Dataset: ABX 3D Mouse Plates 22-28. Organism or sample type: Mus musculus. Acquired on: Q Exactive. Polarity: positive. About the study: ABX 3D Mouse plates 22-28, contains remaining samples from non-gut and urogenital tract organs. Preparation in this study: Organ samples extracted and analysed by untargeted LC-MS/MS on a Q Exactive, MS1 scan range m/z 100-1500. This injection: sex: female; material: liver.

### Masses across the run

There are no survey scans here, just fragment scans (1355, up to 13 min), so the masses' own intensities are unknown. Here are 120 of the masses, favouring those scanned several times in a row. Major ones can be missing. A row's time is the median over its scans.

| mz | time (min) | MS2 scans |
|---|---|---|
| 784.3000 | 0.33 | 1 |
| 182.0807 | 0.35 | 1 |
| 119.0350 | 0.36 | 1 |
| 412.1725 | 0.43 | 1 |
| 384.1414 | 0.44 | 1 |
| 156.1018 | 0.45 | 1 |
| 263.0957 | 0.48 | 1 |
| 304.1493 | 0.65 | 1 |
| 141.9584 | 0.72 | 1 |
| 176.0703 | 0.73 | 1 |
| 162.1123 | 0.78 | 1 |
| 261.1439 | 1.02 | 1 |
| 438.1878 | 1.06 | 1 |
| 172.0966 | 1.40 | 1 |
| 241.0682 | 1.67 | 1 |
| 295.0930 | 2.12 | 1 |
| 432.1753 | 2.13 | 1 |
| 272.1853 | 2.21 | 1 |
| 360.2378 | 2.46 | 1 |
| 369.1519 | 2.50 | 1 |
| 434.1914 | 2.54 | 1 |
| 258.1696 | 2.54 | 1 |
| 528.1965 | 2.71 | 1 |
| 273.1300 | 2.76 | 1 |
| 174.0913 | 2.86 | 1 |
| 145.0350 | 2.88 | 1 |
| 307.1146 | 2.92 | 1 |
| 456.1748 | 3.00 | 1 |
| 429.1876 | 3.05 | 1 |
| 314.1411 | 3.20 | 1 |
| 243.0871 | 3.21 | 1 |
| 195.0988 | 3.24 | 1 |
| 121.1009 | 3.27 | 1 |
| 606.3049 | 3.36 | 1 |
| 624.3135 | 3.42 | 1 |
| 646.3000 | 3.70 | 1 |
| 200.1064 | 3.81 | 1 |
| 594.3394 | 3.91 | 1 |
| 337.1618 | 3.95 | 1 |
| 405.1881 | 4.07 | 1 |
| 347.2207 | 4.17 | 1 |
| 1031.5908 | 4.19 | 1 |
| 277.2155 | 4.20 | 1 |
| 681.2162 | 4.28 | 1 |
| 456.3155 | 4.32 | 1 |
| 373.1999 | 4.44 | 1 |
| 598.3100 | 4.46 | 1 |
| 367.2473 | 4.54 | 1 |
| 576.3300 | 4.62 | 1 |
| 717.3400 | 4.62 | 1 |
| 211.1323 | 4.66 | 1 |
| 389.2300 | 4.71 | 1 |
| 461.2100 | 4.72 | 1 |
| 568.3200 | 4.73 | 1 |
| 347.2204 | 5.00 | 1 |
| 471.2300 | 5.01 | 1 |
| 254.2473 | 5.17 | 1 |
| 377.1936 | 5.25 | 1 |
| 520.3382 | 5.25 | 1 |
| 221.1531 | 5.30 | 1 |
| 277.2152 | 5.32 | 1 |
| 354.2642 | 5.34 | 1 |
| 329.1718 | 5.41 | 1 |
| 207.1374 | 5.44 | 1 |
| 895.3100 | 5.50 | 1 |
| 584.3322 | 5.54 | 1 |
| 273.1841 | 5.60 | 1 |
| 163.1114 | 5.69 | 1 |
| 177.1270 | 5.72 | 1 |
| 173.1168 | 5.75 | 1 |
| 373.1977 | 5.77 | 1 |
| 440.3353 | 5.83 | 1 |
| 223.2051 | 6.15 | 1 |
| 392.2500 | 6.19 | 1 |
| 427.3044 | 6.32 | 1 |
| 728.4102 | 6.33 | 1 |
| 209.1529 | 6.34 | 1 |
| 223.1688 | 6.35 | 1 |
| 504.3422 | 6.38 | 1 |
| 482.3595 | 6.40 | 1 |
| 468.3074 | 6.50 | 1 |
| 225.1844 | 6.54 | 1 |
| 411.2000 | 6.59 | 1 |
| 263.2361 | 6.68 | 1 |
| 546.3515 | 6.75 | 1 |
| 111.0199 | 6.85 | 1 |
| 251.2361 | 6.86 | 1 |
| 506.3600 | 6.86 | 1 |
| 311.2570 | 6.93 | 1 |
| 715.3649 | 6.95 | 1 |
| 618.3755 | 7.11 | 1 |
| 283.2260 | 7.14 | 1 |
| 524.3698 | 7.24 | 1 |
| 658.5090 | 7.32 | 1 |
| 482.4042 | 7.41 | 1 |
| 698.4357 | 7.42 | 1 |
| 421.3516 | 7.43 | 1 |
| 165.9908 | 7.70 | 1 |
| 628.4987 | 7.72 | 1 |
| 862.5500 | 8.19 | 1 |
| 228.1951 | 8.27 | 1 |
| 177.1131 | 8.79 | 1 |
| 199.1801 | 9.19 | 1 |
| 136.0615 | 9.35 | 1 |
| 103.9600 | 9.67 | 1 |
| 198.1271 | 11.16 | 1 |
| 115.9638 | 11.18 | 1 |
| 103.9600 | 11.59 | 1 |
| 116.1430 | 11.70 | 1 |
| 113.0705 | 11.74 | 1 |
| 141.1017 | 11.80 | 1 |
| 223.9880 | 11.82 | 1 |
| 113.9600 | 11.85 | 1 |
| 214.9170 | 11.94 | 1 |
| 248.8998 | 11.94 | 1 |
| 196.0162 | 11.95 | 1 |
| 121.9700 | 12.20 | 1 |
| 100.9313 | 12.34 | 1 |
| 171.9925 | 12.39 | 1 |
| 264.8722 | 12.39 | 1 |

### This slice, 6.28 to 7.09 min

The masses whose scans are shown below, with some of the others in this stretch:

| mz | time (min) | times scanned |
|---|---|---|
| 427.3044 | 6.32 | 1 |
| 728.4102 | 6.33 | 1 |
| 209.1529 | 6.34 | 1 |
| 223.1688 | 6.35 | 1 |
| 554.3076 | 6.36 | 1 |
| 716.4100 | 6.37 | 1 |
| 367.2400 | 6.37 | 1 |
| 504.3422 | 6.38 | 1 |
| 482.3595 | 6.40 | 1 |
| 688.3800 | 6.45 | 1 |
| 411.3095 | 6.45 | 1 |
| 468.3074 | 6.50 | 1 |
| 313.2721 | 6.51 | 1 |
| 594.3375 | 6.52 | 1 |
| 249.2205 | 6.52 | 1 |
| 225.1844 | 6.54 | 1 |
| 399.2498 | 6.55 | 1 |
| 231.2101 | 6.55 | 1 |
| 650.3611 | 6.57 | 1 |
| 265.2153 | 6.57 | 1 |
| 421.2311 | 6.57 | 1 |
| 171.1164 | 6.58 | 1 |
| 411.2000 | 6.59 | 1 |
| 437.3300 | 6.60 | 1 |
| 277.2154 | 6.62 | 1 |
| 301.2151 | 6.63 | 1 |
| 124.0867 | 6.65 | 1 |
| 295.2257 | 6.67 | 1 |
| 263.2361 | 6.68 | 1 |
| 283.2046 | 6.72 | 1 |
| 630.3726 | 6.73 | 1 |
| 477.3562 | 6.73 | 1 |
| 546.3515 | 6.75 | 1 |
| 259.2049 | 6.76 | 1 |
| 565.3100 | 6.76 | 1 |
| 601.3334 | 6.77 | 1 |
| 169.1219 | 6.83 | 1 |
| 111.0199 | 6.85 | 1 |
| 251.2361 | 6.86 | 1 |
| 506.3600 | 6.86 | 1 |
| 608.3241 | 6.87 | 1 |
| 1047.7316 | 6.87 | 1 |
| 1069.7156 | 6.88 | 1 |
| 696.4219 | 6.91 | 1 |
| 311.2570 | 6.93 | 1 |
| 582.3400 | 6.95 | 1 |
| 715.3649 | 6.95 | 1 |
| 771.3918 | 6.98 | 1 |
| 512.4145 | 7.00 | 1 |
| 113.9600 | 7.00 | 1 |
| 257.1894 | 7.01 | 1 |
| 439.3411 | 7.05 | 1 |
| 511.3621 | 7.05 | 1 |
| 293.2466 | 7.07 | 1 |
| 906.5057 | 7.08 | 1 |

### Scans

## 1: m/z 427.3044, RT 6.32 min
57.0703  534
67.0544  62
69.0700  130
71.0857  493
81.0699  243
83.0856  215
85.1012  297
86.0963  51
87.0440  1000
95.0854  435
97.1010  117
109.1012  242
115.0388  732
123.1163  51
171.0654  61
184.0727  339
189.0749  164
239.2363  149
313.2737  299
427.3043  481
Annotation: Formula candidates: C24H43O6+, score 0.88. The first would be C24H42O6 as [M+H]+. If C24H43O6+: fragments: 313.2737 C19H37O3+, 239.2363 C16H31O+, 189.0749 C8H13O5+, 171.0654 C8H11O4+, 123.1163 C9H15+, 115.0388 C5H7O3+, 109.1012 C8H13+, 97.1010 C7H13+, 95.0854 C7H11+, 87.0440 C4H7O2+, 85.1012 C6H13+, 83.0856 C6H11+, 81.0699 C6H9+, 71.0857 C5H11+, 69.0700 C5H9+, 67.0544 C5H7+, 57.0703 C4H9+.

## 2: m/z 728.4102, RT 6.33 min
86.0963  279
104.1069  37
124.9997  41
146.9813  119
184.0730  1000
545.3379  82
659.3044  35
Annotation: Ion formula probably C35H64NNaO11P+. Another ion of the same compound would help confirm this. (p = 0.69).
Peak formulas, by exact mass: m/z 86.0963 C5H12N+; m/z 146.9813 C2H5NaO4P+

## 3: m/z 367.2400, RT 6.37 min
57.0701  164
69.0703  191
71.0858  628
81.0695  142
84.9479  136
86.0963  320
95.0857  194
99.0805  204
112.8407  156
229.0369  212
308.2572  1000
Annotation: Formula candidates: C20H35N2O2S+, score 0.74. The first would be C20H34N2O2S as [M+H]+. If C20H35N2O2S+: peaks explained: 308.2572 C19H34NO2+, 99.0805 C6H11O+, 95.0857 C7H11+, 86.0963 C5H12N+, 81.0695 C6H9+, 71.0858 C5H11+, 69.0703 C5H9+, 57.0701 C4H9+.

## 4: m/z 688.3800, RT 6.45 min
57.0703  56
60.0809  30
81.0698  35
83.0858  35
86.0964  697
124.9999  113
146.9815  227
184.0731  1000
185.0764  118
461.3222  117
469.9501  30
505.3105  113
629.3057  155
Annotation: Losses from the precursor: C3H9N to 629.3057. By mass alone: 86.0964 C5H12N+, 57.0703 C4H9+.

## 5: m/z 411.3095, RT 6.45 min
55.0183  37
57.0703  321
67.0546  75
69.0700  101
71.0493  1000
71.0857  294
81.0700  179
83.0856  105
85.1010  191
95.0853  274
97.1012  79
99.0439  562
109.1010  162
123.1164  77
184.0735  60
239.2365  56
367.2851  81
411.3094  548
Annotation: Ion formula probably C24H43O5+.
Peak formulas, by exact mass: m/z 57.0703 C4H9+; m/z 67.0546 C5H7+; m/z 69.0700 C5H9+; m/z 71.0493 C4H7O+; m/z 71.0857 C5H11+; m/z 81.0700 C6H9+; m/z 83.0856 C6H11+; m/z 85.1010 C6H13+; m/z 95.0853 C7H11+; m/z 97.1012 C7H13+; m/z 99.0439 C5H7O2+; m/z 109.1010 C8H13+; m/z 123.1164 C9H15+; m/z 239.2365 C16H31O+; m/z 367.2851 C22H39O4+ (loss of C2H4O); m/z 411.3094 precursor

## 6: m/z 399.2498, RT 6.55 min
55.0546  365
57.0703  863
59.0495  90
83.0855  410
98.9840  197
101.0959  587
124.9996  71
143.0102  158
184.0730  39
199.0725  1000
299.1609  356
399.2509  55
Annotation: C18H39O7P, seen as [M+H]+; assigned to Tri(butoxyethyl)phosphate, CCCCOCCOP(=O)(OCCOCCCC)OCCOCCCC. (p = 0.97).
Ranked candidates for C18H39O7P [M+H]+: Tri(butoxyethyl)phosphate, CCCCOCCOP(=O)(OCCOCCCC)OCCOCCCC 0.97; other 0.03
Peak formulas, by exact mass: m/z 55.0546 C4H7+; m/z 57.0703 C4H9+ (piece *CCCC); m/z 59.0495 C3H7O+; m/z 83.0855 C6H11+; m/z 98.9840 H4O4P+; m/z 101.0959 C6H13O+ (piece *CCOCCCC); m/z 124.9996 C2H6O4P+; m/z 143.0102 C2H8O5P+; m/z 199.0725 C6H16O5P+; m/z 299.1609 C12H28O6P+ (piece *OP(=O)(OCCOCCCC)OCCOCCCC); m/z 399.2509 precursor

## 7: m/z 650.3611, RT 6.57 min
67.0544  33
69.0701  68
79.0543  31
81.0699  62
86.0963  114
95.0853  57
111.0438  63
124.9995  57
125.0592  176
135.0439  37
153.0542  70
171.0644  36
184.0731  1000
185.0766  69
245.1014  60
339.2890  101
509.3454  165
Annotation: By mass alone: 153.0542 C8H9O3+, 125.0592 C7H9O2+, 111.0438 C6H7O2+, 95.0853 C7H11+, 86.0963 C5H12N+, 81.0699 C6H9+, 69.0701 C5H9+.

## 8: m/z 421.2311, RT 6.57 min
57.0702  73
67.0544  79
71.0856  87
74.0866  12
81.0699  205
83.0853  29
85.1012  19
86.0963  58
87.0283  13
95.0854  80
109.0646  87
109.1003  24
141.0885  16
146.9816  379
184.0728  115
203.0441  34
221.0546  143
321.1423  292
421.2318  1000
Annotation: Comes out with scan 6, and together they fit one molecule, C18H39O7P, as [M+H]+ there and [M+Na]+ here. Going by this scan only: By mass alone: 109.0646 C7H9O+, 95.0854 C7H11+, 86.0963 C5H12N+, 83.0853 C6H11+, 81.0699 C6H9+, 71.0856 C5H11+, 67.0544 C5H7+, 57.0702 C4H9+.

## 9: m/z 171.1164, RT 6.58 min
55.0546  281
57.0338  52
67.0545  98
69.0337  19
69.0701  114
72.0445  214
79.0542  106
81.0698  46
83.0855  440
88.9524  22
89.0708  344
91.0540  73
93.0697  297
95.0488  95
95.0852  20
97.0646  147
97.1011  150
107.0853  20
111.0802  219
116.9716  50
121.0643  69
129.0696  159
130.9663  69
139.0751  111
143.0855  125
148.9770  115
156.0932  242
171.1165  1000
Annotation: Ion formula probably C13H15+. This scan alone may not settle the call. (p = 0.75).
Peak formulas, by exact mass: m/z 55.0546 C4H7+; m/z 67.0545 C5H7+; m/z 69.0701 C5H9+; m/z 79.0542 C6H7+ (loss of C7H8); m/z 81.0698 C6H9+ (loss of C7H6); m/z 83.0855 C6H11+ (loss of C7H4); m/z 91.0540 C7H7+ (loss of C6H8); m/z 93.0697 C7H9+ (loss of C6H6); m/z 95.0852 C7H11+ (loss of C6H4); m/z 107.0853 C8H11+ (loss of C5H4); m/z 129.0696 C10H9+ (loss of C3H6); m/z 143.0855 C11H11+ (loss of C2H4); m/z 156.0932 C12H12+•; m/z 171.1165 precursor

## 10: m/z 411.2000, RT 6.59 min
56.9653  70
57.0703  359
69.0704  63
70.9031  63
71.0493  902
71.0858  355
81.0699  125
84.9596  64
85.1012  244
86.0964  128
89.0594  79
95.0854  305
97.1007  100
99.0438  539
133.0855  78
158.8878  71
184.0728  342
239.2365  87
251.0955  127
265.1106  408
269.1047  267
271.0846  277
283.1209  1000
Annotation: By mass alone: 133.0855 C6H13O3+, 99.0438 C5H7O2+, 97.1007 C7H13+, 95.0854 C7H11+, 89.0594 C4H9O2+, 86.0964 C5H12N+, 85.1012 C6H13+, 81.0699 C6H9+, 71.0858 C5H11+, 71.0493 C4H7O+, 57.0703 C4H9+.

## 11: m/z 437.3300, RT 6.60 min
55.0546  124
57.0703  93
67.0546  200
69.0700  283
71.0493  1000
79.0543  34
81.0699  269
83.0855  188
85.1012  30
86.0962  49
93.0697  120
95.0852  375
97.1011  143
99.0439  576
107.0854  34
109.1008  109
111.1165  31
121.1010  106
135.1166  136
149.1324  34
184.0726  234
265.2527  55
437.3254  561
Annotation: By mass alone: 135.1166 C10H15+, 121.1010 C9H13+, 109.1008 C8H13+, 99.0439 C5H7O2+, 97.1011 C7H13+, 95.0852 C7H11+, 93.0697 C7H9+, 83.0855 C6H11+, 81.0699 C6H9+, 71.0493 C4H7O+, 69.0700 C5H9+, 67.0546 C5H7+, 57.0703 C4H9+, 55.0546 C4H7+.

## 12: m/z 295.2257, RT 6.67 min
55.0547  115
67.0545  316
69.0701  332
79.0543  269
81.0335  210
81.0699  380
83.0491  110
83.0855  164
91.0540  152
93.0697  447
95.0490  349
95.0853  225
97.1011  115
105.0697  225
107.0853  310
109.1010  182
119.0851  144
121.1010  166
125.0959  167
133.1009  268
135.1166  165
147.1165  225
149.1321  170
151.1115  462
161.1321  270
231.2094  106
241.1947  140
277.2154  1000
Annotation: Likely formula C18H30O3 ([M+H]+, ion C18H31O3+). (p = 0.99).
Peak formulas, by exact mass: m/z 55.0547 C4H7+; m/z 67.0545 C5H7+; m/z 69.0701 C5H9+; m/z 79.0543 C6H7+; m/z 81.0335 C5H5O+; m/z 81.0699 C6H9+; m/z 83.0491 C5H7O+; m/z 83.0855 C6H11+; m/z 91.0540 C7H7+; m/z 93.0697 C7H9+; m/z 95.0490 C6H7O+; m/z 95.0853 C7H11+; m/z 97.1011 C7H13+; m/z 105.0697 C8H9+; m/z 107.0853 C8H11+; m/z 109.1010 C8H13+; m/z 119.0851 C9H11+; m/z 121.1010 C9H13+; m/z 125.0959 C8H13O+; m/z 133.1009 C10H13+; m/z 135.1166 C10H15+; m/z 147.1165 C11H15+; m/z 149.1321 C11H17+; m/z 151.1115 C10H15O+; m/z 161.1321 C12H17+; m/z 231.2094 C17H27+ (loss of CH2O2 + H2O); m/z 241.1947 C18H25+ (loss of 3 H2O); m/z 277.2154 C18H29O2+ (loss of H2O)

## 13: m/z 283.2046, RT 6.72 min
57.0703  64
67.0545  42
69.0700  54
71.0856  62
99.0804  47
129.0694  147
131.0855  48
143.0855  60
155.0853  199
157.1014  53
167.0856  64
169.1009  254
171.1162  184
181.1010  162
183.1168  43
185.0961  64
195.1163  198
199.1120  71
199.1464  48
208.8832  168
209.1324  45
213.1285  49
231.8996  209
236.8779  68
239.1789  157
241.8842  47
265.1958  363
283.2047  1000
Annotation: The ion is C20H27O+. (p = 0.98).
Peak formulas, by exact mass: m/z 57.0703 C4H9+; m/z 67.0545 C5H7+; m/z 69.0700 C5H9+; m/z 71.0856 C5H11+; m/z 99.0804 C6H11O+; m/z 129.0694 C10H9+; m/z 131.0855 C10H11+; m/z 143.0855 C11H11+; m/z 155.0853 C12H11+; m/z 157.1014 C12H13+; m/z 167.0856 C13H11+; m/z 169.1009 C13H13+; m/z 171.1162 C13H15+; m/z 181.1010 C14H13+; m/z 183.1168 C14H15+; m/z 185.0961 C13H13O+ (loss of C7H14); m/z 195.1163 C15H15+ (loss of C5H12O); m/z 199.1120 C14H15O+ (loss of C6H12); m/z 209.1324 C16H17+ (loss of C4H10O); m/z 239.1789 C18H23+ (loss of C2H4O); m/z 283.2047 precursor

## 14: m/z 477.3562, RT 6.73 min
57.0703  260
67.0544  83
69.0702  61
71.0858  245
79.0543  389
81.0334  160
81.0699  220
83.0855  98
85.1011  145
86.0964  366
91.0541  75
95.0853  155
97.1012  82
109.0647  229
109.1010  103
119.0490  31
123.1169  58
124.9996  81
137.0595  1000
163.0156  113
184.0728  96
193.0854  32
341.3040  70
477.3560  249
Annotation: By mass alone: 123.1169 C9H15+, 109.1010 C8H13+, 109.0647 C7H9O+, 97.1012 C7H13+, 95.0853 C7H11+, 91.0541 C7H7+, 86.0964 C5H12N+, 85.1011 C6H13+, 83.0855 C6H11+, 81.0699 C6H9+, 81.0334 C5H5O+, 79.0543 C6H7+, 71.0858 C5H11+, 69.0702 C5H9+, 67.0544 C5H7+, 57.0703 C4H9+.

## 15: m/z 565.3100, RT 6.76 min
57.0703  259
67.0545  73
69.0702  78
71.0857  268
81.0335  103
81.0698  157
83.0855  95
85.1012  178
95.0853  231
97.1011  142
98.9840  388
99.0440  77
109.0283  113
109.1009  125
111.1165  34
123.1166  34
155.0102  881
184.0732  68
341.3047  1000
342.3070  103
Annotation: Likely the lipid LPI 18:0 (C27H53O12P, [M+H-2H2O]+). (p = 0.73).
Peak formulas, by exact mass: m/z 57.0703 C4H9+; m/z 67.0545 C5H7+; m/z 69.0702 C5H9+; m/z 71.0857 C5H11+; m/z 81.0335 C5H5O+; m/z 81.0698 C6H9+; m/z 83.0855 C6H11+; m/z 85.1012 C6H13+; m/z 95.0853 C7H11+; m/z 97.1011 C7H13+; m/z 98.9840 H4O4P+; m/z 99.0440 C5H7O2+; m/z 109.0283 C6H5O2+; m/z 109.1009 C8H13+; m/z 155.0102 C3H8O5P+; m/z 341.3047 C21H41O3+

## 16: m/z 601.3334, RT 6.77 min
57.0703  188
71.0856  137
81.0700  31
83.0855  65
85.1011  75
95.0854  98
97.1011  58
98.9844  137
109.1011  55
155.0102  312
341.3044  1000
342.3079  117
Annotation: Elutes with scan 15, and together they fit one molecule, C27H53O12P, as [M+H-2H2O]+ there and [M+H]+ here. Likely the lipid LPI 18:0 (C27H53O12P, [M+H]+). (p = 0.73).
Peak formulas, by exact mass: m/z 57.0703 C4H9+; m/z 71.0856 C5H11+; m/z 83.0855 C6H11+; m/z 85.1011 C6H13+; m/z 95.0854 C7H11+; m/z 97.1011 C7H13+; m/z 98.9844 H4O4P+; m/z 109.1011 C8H13+; m/z 155.0102 C3H8O5P+; m/z 341.3044 C21H41O3+

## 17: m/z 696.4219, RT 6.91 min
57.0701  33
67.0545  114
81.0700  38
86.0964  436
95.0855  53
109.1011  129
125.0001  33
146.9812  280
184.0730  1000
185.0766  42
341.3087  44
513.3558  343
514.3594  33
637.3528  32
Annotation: By mass alone: 109.1011 C8H13+, 95.0855 C7H11+, 86.0964 C5H12N+, 67.0545 C5H7+.

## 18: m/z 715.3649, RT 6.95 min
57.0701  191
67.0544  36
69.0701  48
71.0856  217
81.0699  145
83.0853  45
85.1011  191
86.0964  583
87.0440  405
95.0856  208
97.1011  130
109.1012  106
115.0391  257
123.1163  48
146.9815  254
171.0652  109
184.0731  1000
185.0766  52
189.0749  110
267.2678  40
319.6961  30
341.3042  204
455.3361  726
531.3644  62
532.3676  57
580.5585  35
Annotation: By mass alone: 115.0391 C5H7O3+, 109.1012 C8H13+, 97.1011 C7H13+, 95.0856 C7H11+, 87.0440 C4H7O2+, 86.0964 C5H12N+, 85.1011 C6H13+, 81.0699 C6H9+, 71.0856 C5H11+, 57.0701 C4H9+.

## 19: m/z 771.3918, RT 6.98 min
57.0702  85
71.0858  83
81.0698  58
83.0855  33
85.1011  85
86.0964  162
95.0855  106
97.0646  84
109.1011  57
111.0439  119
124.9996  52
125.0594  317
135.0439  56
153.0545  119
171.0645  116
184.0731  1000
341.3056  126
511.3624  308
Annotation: By mass alone: 153.0545 C8H9O3+, 125.0594 C7H9O2+, 111.0439 C6H7O2+, 109.1011 C8H13+, 97.0646 C6H9O+, 95.0855 C7H11+, 86.0964 C5H12N+, 85.1011 C6H13+, 81.0698 C6H9+, 71.0858 C5H11+, 57.0702 C4H9+.

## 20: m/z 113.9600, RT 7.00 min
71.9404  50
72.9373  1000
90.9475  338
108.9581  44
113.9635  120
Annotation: Reads as inorganic or metal-containing ion. (p = 0.80)

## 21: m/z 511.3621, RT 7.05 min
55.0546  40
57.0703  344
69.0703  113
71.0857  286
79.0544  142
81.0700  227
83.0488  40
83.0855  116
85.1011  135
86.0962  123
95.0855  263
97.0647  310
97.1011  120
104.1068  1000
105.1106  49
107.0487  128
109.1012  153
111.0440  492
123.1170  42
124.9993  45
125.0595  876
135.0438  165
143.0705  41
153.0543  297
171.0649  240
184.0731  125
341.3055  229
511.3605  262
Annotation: By mass alone: 153.0543 C8H9O3+, 125.0595 C7H9O2+, 111.0440 C6H7O2+, 109.1012 C8H13+, 107.0487 C7H7O+, 104.1068 C5H14NO+, 97.1011 C7H13+, 97.0647 C6H9O+, 95.0855 C7H11+, 86.0962 C5H12N+, 85.1011 C6H13+, 83.0855 C6H11+, 81.0700 C6H9+, 79.0544 C6H7+, 71.0857 C5H11+, 69.0703 C5H9+, 57.0703 C4H9+.

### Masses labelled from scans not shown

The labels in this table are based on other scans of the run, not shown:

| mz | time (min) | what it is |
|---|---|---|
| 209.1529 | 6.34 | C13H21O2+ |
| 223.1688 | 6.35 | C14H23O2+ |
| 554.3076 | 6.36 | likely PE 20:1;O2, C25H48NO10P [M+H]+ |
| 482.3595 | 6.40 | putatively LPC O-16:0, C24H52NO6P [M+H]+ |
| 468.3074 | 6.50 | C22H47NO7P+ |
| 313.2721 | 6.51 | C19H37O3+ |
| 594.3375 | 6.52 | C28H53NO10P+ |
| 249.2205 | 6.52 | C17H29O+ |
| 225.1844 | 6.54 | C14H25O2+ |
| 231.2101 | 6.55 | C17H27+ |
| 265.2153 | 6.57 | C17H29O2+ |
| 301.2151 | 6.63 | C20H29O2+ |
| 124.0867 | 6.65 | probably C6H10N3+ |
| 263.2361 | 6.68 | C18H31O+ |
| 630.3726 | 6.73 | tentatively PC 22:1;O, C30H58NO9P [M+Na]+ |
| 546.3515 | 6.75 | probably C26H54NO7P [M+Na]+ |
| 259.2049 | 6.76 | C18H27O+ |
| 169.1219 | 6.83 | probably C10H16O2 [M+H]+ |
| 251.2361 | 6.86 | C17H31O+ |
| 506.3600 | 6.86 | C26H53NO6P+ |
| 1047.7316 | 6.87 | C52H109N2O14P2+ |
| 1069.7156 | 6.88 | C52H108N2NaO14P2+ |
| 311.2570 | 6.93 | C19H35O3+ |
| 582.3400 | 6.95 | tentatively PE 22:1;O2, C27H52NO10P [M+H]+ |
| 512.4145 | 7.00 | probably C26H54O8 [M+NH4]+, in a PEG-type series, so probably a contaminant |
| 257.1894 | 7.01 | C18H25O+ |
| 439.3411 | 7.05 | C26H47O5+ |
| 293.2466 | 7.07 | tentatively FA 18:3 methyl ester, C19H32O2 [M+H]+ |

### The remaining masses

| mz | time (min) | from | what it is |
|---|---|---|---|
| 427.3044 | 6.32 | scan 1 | no label |
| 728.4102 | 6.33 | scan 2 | tentatively C35H64NNaO11P+ |
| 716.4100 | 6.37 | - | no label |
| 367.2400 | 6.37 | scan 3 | no label |
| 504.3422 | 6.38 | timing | probably [M+Na]+ of the molecule that gives 482.3595 (putatively LPC O-16:0) |
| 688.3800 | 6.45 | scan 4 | no label |
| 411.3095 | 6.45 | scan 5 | tentatively C24H43O5+ |
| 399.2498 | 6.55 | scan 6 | Tri(butoxyethyl)phosphate, C18H39O7P [M+H]+, usually a lab contaminant |
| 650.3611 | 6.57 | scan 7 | no label |
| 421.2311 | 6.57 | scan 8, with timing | probably [M+Na]+ of the molecule that gives 399.2498 (Tri(butoxyethyl)phosphate), usually a lab contaminant |
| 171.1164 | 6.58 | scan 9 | tentatively C13H15+ |
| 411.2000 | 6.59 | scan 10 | no label |
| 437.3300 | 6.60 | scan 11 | no label |
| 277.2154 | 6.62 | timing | probably [M+H-H2O]+ of the molecule that gives 295.2257 (C18H30O3) |
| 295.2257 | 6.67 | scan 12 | probably C18H30O3 [M+H]+ |
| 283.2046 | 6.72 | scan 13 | C20H27O+ |
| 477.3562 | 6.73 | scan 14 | no label |
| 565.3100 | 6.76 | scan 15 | likely LPI 18:0, C27H53O12P [M+H-2H2O]+ |
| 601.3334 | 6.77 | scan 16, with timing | probably [M+H]+ of the molecule that gives 565.3100 (likely LPI 18:0) |
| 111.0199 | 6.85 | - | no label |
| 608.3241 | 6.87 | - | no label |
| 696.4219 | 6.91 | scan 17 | no label |
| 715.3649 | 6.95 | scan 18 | no label |
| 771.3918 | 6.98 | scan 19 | no label |
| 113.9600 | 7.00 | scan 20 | probably an inorganic or metal-containing ion |
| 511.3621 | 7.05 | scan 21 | no label |
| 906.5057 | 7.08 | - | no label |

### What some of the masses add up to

- At 6.40 min, 2 masses probably come from one molecule, putatively LPC O-16:0 (C24H52NO6P): 482.3595 [M+H]+ and 504.3422 [M+Na]+.
- At 6.55 min, 2 masses probably come from one molecule, Tri(butoxyethyl)phosphate (C18H39O7P), usually a lab contaminant: 399.2498 [M+H]+ and 421.2311 [M+Na]+.
- At 6.67 min, 2 masses probably come from one molecule, C18H30O3: 295.2257 [M+H]+ and 277.2154 [M+H-H2O]+.
- At 6.76 min, 2 masses probably come from one molecule, likely LPI 18:0 (C27H53O12P): 565.3100 [M+H-2H2O]+ and 601.3334 [M+H]+.